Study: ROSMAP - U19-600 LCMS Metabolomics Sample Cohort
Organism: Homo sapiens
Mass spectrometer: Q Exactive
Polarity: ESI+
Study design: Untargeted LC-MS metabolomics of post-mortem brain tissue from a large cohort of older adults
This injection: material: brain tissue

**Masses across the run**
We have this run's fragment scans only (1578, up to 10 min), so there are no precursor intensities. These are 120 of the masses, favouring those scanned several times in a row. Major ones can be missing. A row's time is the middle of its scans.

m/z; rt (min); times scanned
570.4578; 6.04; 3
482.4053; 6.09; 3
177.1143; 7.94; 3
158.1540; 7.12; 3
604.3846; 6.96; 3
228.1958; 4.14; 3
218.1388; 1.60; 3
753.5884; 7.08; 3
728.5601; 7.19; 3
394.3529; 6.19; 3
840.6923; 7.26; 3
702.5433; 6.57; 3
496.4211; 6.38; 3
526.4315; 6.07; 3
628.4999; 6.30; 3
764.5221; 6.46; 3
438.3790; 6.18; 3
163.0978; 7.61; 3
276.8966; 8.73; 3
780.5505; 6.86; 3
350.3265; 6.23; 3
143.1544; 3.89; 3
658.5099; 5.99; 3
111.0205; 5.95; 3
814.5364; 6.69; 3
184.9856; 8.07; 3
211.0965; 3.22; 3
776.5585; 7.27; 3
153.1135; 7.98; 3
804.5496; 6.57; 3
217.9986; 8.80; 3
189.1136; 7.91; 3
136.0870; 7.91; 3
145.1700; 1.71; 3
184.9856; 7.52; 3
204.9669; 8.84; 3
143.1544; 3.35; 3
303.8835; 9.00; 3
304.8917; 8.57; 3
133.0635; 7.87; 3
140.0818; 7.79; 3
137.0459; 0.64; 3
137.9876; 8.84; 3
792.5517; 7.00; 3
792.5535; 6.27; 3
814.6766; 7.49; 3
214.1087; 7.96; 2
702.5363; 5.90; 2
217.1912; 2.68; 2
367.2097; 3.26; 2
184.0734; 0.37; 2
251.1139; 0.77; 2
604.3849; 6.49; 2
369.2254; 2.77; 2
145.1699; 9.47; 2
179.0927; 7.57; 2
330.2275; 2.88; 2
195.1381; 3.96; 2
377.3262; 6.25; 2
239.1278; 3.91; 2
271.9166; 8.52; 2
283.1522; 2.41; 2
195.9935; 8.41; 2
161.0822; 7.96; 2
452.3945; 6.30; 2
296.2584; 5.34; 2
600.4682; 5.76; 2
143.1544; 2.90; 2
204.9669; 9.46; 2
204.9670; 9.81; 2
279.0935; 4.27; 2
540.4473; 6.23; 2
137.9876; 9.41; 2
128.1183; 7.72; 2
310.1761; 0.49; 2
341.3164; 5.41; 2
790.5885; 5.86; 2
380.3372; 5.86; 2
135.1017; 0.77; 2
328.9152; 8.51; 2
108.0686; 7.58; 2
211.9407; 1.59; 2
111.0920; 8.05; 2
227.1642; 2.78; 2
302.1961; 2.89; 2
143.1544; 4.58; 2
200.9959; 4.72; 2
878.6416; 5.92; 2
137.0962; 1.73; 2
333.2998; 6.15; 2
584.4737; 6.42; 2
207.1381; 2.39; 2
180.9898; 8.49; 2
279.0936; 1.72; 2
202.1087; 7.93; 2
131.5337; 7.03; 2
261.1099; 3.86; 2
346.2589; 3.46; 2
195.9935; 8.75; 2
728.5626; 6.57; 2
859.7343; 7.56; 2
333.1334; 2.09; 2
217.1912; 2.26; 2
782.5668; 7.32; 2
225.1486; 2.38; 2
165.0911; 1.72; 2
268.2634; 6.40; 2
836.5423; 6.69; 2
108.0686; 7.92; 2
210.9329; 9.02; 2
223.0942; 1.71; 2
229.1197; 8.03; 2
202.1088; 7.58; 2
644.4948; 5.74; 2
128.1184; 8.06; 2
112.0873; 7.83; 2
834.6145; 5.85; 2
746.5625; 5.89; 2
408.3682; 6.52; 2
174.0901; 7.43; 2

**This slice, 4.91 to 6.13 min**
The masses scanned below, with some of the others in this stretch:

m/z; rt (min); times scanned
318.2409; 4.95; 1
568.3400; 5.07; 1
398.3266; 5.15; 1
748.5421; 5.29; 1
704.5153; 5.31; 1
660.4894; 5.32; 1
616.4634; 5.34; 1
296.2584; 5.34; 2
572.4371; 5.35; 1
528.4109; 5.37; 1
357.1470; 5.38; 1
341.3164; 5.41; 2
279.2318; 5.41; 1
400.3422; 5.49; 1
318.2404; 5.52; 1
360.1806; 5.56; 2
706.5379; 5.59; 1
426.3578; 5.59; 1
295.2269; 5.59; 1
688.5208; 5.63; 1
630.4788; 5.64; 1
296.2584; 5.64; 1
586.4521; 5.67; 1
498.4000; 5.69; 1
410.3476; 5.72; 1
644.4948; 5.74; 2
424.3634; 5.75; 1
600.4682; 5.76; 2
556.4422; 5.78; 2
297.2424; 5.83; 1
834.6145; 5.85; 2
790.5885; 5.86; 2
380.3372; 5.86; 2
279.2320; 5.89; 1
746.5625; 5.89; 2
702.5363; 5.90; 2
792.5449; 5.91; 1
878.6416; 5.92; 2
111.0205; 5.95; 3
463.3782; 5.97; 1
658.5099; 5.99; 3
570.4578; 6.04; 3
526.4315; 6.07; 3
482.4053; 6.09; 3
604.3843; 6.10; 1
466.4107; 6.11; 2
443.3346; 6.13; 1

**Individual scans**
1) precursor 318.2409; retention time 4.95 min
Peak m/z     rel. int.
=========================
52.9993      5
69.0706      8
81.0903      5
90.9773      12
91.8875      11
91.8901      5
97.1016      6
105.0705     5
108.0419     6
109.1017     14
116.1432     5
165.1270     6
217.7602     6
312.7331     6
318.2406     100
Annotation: Composition C18H33NNaO2+; not identified further. This ion alone may not settle the call. Estimated probability 0.98.
Peak formulas, by exact mass:
  52.9993 CH2NaO+
  69.0706 C5H9+
  97.1016 C7H13+
  105.0705 C8H9+
  108.0419 C4H7NNaO+
  109.1017 C8H13+
  116.1432 C7H18N+
  165.1270 C11H17O+
  318.2406 C18H33NNaO2+ (precursor)

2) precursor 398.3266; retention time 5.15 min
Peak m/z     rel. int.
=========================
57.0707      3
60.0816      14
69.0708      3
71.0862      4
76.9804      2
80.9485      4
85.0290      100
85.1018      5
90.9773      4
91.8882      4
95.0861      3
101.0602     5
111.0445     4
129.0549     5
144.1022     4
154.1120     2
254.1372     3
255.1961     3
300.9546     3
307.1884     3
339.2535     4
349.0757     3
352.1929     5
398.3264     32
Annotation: [M+H]+ of CAR 16:1, C23H43NO4 (rule-based lipid annotation). The chain is known only by its carbons and double bonds.
Peak formulas, by exact mass:
  60.0816 C3H10N+
  71.0862 C5H11+
  85.0290 C4H5O2+
  85.1018 C6H13+
  101.0602 C5H9O2+
  111.0445 C6H7O2+
  129.0549 C6H9O3+
  398.3264 C23H44NO4+ (precursor)

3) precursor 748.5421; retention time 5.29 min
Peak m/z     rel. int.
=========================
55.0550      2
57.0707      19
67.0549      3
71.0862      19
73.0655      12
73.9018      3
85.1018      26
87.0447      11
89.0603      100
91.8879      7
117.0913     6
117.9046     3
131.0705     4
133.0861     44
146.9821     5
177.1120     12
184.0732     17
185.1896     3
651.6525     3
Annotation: Tentatively CCCCCCCCCCOCCOCCOCCOCCOCCOCCOCCOCCOCCOCCOCCOCCOCCO or a related isomer (C36H74O14, [M+NH4]+). Estimated probability 0.59. Class: Organooxygen compounds.
Peak formulas, by exact mass:
  57.0707 C4H9+
  71.0862 C5H11+
  73.0655 C4H9O+
  85.1018 C6H13+
  87.0447 C4H7O2+
  89.0603 C4H9O2+
  117.0913 C6H13O2+
  131.0705 C6H11O3+
  133.0861 C6H13O3+
  177.1120 C8H17O4+

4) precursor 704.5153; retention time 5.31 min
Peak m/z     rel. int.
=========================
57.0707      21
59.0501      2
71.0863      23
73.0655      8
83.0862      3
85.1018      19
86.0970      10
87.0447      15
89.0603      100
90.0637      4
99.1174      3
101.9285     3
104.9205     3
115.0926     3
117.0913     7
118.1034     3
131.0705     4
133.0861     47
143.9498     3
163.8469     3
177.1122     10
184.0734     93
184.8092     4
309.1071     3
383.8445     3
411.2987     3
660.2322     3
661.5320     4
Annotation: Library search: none. No confident formula. Fragments with one fitting formula: 133.0861 C6H13O3+, 117.0913 C6H13O2+, 89.0603 C4H9O2+, 87.0447 C4H7O2+, 86.0970 C5H12N+, 85.1018 C6H13+. Often a marker: 133.0861 (polyethylene glycol unit), 89.0603 (polyethylene glycol unit); isomers are possible.

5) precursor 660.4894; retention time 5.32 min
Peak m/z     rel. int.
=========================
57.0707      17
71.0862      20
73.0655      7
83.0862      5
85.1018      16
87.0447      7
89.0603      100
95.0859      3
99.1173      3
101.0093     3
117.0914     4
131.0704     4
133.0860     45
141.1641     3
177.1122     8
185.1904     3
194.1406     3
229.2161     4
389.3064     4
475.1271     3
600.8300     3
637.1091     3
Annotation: Tentatively CCCCCCCCCCOCCOCCOCCOCCOCCOCCOCCOCCOCCOCCOCCO or a related isomer (C32H66O12, [M+NH4]+). Estimated probability 0.61. Class: Organooxygen compounds.
Peak formulas, by exact mass:
  57.0707 C4H9+
  71.0862 C5H11+
  73.0655 C4H9O+
  83.0862 C6H11+
  85.1018 C6H13+
  87.0447 C4H7O2+
  89.0603 C4H9O2+
  117.0914 C6H13O2+
  133.0860 C6H13O3+
  177.1122 C8H17O4+

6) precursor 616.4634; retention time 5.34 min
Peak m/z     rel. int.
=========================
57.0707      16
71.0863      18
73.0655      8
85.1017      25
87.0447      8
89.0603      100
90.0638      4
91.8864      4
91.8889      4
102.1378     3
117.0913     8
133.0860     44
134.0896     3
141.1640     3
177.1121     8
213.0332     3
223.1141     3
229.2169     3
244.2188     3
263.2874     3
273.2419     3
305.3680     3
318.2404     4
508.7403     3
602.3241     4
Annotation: Ion C30H66NO11+, likely [M+NH4]+ of C30H62O11; structure open. Estimated probability 0.97.
Candidates for C30H62O11 [M+NH4]+, with the chance of each:
  CCCCCCCCCCOCCOCCOCCOCCOCCOCCOCCOCCOCCOCCO, p=0.46
  not listed, p=0.54
Peak formulas, by exact mass:
  57.0707 C4H9+
  71.0863 C5H11+
  73.0655 C4H9O+
  85.1017 C6H13+
  87.0447 C4H7O2+
  89.0603 C4H9O2+
  117.0913 C6H13O2+
  133.0860 C6H13O3+
  177.1121 C8H17O4+

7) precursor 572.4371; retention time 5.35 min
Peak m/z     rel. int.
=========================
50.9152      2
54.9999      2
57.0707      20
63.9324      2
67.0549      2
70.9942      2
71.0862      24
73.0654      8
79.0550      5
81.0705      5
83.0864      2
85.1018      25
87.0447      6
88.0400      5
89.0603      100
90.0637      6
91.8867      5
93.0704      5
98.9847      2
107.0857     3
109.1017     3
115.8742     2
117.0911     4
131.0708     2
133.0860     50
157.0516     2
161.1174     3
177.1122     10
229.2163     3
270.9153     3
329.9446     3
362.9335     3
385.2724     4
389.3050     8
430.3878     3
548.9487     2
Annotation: Composition C28H62NO10+; not identified further. Estimated probability 1.00.
Peak formulas, by exact mass:
  57.0707 C4H9+
  71.0862 C5H11+
  73.0654 C4H9O+
  79.0550 C6H7+
  81.0705 C6H9+
  85.1018 C6H13+
  87.0447 C4H7O2+
  89.0603 C4H9O2+
  93.0704 C7H9+
  117.0911 C6H13O2+
  133.0860 C6H13O3+
  177.1122 C8H17O4+

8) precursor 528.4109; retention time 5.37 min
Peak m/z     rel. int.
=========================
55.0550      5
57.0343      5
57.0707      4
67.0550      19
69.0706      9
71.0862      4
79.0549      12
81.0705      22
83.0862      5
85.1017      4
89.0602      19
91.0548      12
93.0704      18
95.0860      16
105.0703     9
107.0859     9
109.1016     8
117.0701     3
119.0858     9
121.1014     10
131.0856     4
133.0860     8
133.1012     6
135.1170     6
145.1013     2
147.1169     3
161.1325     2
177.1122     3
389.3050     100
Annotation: Ion formula probably C26H58NO9+. A better scan would help confirm this. Estimated probability 0.85.
Peak formulas, by exact mass:
  55.0550 C4H7+
  57.0343 C3H5O+
  67.0550 C5H7+
  69.0706 C5H9+
  71.0862 C5H11+
  79.0549 C6H7+
  81.0705 C6H9+
  83.0862 C6H11+
  89.0602 C4H9O2+
  91.0548 C7H7+
  93.0704 C7H9+
  95.0860 C7H11+
  105.0703 C8H9+
  107.0859 C8H11+
  109.1016 C8H13+
  119.0858 C9H11+
  121.1014 C9H13+
  131.0856 C10H11+
  133.0860 C6H13O3+
  133.1012 C10H13+
  135.1170 C10H15+

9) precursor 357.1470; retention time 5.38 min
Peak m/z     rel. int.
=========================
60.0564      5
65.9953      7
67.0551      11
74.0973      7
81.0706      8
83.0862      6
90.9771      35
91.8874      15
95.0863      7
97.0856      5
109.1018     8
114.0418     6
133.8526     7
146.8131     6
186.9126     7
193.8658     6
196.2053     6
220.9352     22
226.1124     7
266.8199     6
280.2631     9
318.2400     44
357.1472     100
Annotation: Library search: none. No confident formula. Fragments with one fitting formula: 109.1018 C8H13+, 83.0862 C6H11+.

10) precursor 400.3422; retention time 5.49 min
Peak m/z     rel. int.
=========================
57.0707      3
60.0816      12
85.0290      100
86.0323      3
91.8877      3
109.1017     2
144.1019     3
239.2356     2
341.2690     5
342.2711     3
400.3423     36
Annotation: Composition C23H46NO4+; not identified further. Estimated probability 1.00.
Peak formulas, by exact mass:
  60.0816 C3H10N+
  85.0290 C4H5O2+
  341.2690 C20H37O4+ loss of C3H9N
  400.3423 C23H46NO4+ (precursor)

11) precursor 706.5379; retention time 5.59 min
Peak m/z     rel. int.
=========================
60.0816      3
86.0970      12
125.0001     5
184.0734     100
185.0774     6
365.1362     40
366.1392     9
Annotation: Fragments are those of a phosphatidylcholine. Mass fits PC 30:0, C38H76NO8P, as [M+H]+. Sum composition; the individual chains are not resolved.
Peak formulas, by exact mass:
  86.0970 C5H12N+
  125.0001 C2H6O4P+
  184.0734 C5H15NO4P+
  365.1362 C15H26O8P+

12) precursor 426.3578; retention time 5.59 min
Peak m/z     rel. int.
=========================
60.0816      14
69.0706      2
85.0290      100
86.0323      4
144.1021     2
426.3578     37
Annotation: Composition C25H48NO4+; not identified further. Estimated probability 1.00.
Peak formulas, by exact mass:
  60.0816 C3H10N+
  85.0290 C4H5O2+
  426.3578 C25H48NO4+ (precursor)

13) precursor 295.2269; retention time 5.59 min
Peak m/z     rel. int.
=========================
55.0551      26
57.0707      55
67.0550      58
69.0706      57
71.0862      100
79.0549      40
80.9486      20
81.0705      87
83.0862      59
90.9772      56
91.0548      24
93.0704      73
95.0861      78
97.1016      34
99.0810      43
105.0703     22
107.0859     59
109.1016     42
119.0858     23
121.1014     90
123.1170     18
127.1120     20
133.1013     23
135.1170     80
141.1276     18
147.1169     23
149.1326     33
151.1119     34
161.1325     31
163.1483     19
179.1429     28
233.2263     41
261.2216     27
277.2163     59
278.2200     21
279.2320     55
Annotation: Composition C18H31O3+; not identified further. Estimated probability 1.00.
Peak formulas, by exact mass:
  55.0551 C4H7+
  57.0707 C4H9+
  67.0550 C5H7+
  69.0706 C5H9+
  71.0862 C5H11+
  79.0549 C6H7+
  81.0705 C6H9+
  83.0862 C6H11+
  91.0548 C7H7+
  93.0704 C7H9+
  95.0861 C7H11+
  97.1016 C7H13+
  99.0810 C6H11O+
  105.0703 C8H9+
  107.0859 C8H11+
  109.1016 C8H13+
  119.0858 C9H11+
  121.1014 C9H13+
  123.1170 C9H15+
  127.1120 C8H15O+
  133.1013 C10H13+
  135.1170 C10H15+
  141.1276 C9H17O+
  147.1169 C11H15+
  149.1326 C11H17+
  151.1119 C10H15O+
  161.1325 C12H17+
  163.1483 C12H19+
  179.1429 C12H19O+
  233.2263 C17H29+ loss of CH2O3
  277.2163 C18H29O2+ loss of H2O

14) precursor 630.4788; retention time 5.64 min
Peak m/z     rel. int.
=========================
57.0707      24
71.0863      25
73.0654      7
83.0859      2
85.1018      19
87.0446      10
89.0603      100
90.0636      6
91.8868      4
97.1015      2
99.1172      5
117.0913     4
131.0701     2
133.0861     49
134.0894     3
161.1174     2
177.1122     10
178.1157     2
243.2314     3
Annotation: Tentatively CCCCCCCCCCCOCCOCCOCCOCCOCCOCCOCCOCCOCCOCCO or a related isomer (C31H64O11, [M+NH4]+). Estimated probability 0.61.
Peak formulas, by exact mass:
  57.0707 C4H9+
  71.0863 C5H11+
  73.0654 C4H9O+
  85.1018 C6H13+
  87.0446 C4H7O2+
  89.0603 C4H9O2+
  99.1172 C7H15+
  117.0913 C6H13O2+
  133.0861 C6H13O3+
  177.1122 C8H17O4+

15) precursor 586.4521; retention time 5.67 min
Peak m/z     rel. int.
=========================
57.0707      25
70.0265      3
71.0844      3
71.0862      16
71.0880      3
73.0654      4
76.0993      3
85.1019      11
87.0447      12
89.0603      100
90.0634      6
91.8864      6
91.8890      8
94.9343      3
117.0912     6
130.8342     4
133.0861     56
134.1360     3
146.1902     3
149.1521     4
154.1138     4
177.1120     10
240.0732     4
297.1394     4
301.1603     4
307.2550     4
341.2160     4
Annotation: Tentatively CCCCCCCCCCCOCCOCCOCCOCCOCCOCCOCCOCCOCCO or a related isomer (C29H60O10, [M+NH4]+). Estimated probability 0.50.
Peak formulas, by exact mass:
  57.0707 C4H9+
  71.0862 C5H11+
  85.1019 C6H13+
  87.0447 C4H7O2+
  89.0603 C4H9O2+
  117.0912 C6H13O2+
  133.0861 C6H13O3+
  177.1120 C8H17O4+

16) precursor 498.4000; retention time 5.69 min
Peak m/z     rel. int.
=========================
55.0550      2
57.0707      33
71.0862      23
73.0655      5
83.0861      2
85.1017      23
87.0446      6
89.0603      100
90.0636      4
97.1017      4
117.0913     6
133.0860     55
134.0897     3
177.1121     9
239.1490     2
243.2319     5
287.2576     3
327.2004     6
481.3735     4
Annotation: Tentatively CCCCCCCCCCCOCCOCCOCCOCCOCCOCCOCCO or a related isomer (C25H52O8, [M+NH4]+). Estimated probability 0.52.
Peak formulas, by exact mass:
  57.0707 C4H9+
  71.0862 C5H11+
  73.0655 C4H9O+
  85.1017 C6H13+
  87.0446 C4H7O2+
  89.0603 C4H9O2+
  117.0913 C6H13O2+
  133.0860 C6H13O3+
  177.1121 C8H17O4+
  243.2319 C15H31O2+
  481.3735 C25H53O8+ loss of NH3

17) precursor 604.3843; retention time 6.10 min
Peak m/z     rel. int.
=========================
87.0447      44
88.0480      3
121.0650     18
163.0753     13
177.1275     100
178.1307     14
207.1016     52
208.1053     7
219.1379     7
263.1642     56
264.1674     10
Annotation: [M+NH4]+ of C34H50O8, probably Cc1cc(CCC(=O)OCCOCCOCCOC(=O)CCc2cc(C)c(O)c(C(C)(C)C)c2)cc(C(C)(C)C)c1O. Estimated probability 0.85. Class: Benzene and substituted derivatives.
Candidates for C34H50O8 [M+NH4]+, with the chance of each:
  Cc1cc(CCC(=O)OCCOCCOCCOC(=O)CCc2cc(C)c(O)c(C(C)(C)C)c2)cc(C(C)(C)C)c1O, p=0.85
  not listed, p=0.15
Peak formulas, by exact mass:
  87.0447 C4H7O2+
  121.0650 C8H9O+
  163.0753 C10H11O2+
  177.1275 C12H17O+
  207.1016 C12H15O3+
  219.1379 C14H19O2+
  263.1642 C16H23O3+

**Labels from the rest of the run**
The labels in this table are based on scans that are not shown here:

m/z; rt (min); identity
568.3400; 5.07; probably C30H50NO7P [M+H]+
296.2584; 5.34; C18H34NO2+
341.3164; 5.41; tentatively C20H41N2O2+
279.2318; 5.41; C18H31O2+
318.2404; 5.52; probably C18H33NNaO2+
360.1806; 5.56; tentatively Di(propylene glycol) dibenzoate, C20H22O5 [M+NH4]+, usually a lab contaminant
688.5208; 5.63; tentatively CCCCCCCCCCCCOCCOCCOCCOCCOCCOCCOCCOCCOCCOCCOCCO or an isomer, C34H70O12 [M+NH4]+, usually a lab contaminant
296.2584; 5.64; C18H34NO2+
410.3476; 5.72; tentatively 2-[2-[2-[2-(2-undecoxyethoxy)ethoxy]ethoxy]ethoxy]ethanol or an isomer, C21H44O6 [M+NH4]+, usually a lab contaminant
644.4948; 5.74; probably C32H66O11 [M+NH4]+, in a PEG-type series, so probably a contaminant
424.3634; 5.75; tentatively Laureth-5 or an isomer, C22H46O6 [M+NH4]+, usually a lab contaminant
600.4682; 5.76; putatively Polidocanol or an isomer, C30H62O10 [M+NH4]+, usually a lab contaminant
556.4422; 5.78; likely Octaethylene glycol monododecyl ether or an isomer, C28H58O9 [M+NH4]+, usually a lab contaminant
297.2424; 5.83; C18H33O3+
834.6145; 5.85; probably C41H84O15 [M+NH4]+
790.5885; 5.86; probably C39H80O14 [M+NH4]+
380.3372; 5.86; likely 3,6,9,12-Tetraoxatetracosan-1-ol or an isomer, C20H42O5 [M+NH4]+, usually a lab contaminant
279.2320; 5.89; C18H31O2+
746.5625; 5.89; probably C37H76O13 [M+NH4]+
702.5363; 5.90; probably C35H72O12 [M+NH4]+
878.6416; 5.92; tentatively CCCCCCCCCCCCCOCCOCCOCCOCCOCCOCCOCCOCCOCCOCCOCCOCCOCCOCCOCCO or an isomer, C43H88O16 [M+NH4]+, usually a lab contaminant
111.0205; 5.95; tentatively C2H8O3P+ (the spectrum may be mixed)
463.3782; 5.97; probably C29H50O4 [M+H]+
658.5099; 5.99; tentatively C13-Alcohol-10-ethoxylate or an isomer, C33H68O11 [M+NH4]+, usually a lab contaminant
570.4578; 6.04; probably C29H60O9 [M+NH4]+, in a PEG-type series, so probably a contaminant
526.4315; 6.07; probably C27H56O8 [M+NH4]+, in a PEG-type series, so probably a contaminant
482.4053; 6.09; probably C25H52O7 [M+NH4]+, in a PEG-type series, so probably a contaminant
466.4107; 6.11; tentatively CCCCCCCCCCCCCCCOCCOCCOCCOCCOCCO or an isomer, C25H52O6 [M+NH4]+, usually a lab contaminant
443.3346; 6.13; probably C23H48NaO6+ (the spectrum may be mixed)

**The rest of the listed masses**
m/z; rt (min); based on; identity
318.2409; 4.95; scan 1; probably C18H33NNaO2+
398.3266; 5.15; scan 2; CAR 16:1, C23H43NO4 [M+H]+
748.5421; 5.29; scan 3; tentatively CCCCCCCCCCOCCOCCOCCOCCOCCOCCOCCOCCOCCOCCOCCOCCOCCO or an isomer, C36H74O14 [M+NH4]+, usually a lab contaminant
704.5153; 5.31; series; likely a PEG-type polymer or detergent, in a series with steps of C2H4O
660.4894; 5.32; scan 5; tentatively CCCCCCCCCCOCCOCCOCCOCCOCCOCCOCCOCCOCCOCCOCCO or an isomer, C32H66O12 [M+NH4]+, usually a lab contaminant
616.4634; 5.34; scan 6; probably C30H62O11 [M+NH4]+, in a PEG-type series, so probably a contaminant
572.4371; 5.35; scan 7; C28H62NO10+, in a PEG-type series, so probably a contaminant
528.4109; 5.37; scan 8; tentatively C26H58NO9+, in a PEG-type series, so probably a contaminant
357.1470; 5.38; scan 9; no label
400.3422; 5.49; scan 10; C23H46NO4+
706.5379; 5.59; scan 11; PC 30:0, C38H76NO8P [M+H]+
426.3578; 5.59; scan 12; C25H48NO4+
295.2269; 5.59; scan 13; C18H31O3+
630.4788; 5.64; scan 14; tentatively CCCCCCCCCCCOCCOCCOCCOCCOCCOCCOCCOCCOCCOCCO or an isomer, C31H64O11 [M+NH4]+, usually a lab contaminant
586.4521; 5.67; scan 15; tentatively CCCCCCCCCCCOCCOCCOCCOCCOCCOCCOCCOCCOCCO or an isomer, C29H60O10 [M+NH4]+, usually a lab contaminant
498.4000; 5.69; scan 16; tentatively CCCCCCCCCCCOCCOCCOCCOCCOCCOCCOCCO or an isomer, C25H52O8 [M+NH4]+, usually a lab contaminant
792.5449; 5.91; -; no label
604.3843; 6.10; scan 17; likely Cc1cc(CCC(=O)OCCOCCOCCOC(=O)CCc2cc(C)c(O)c(C(C)(C)C)c2)cc(C(C)(C)C)c1O, C34H50O8 [M+NH4]+, usually a lab contaminant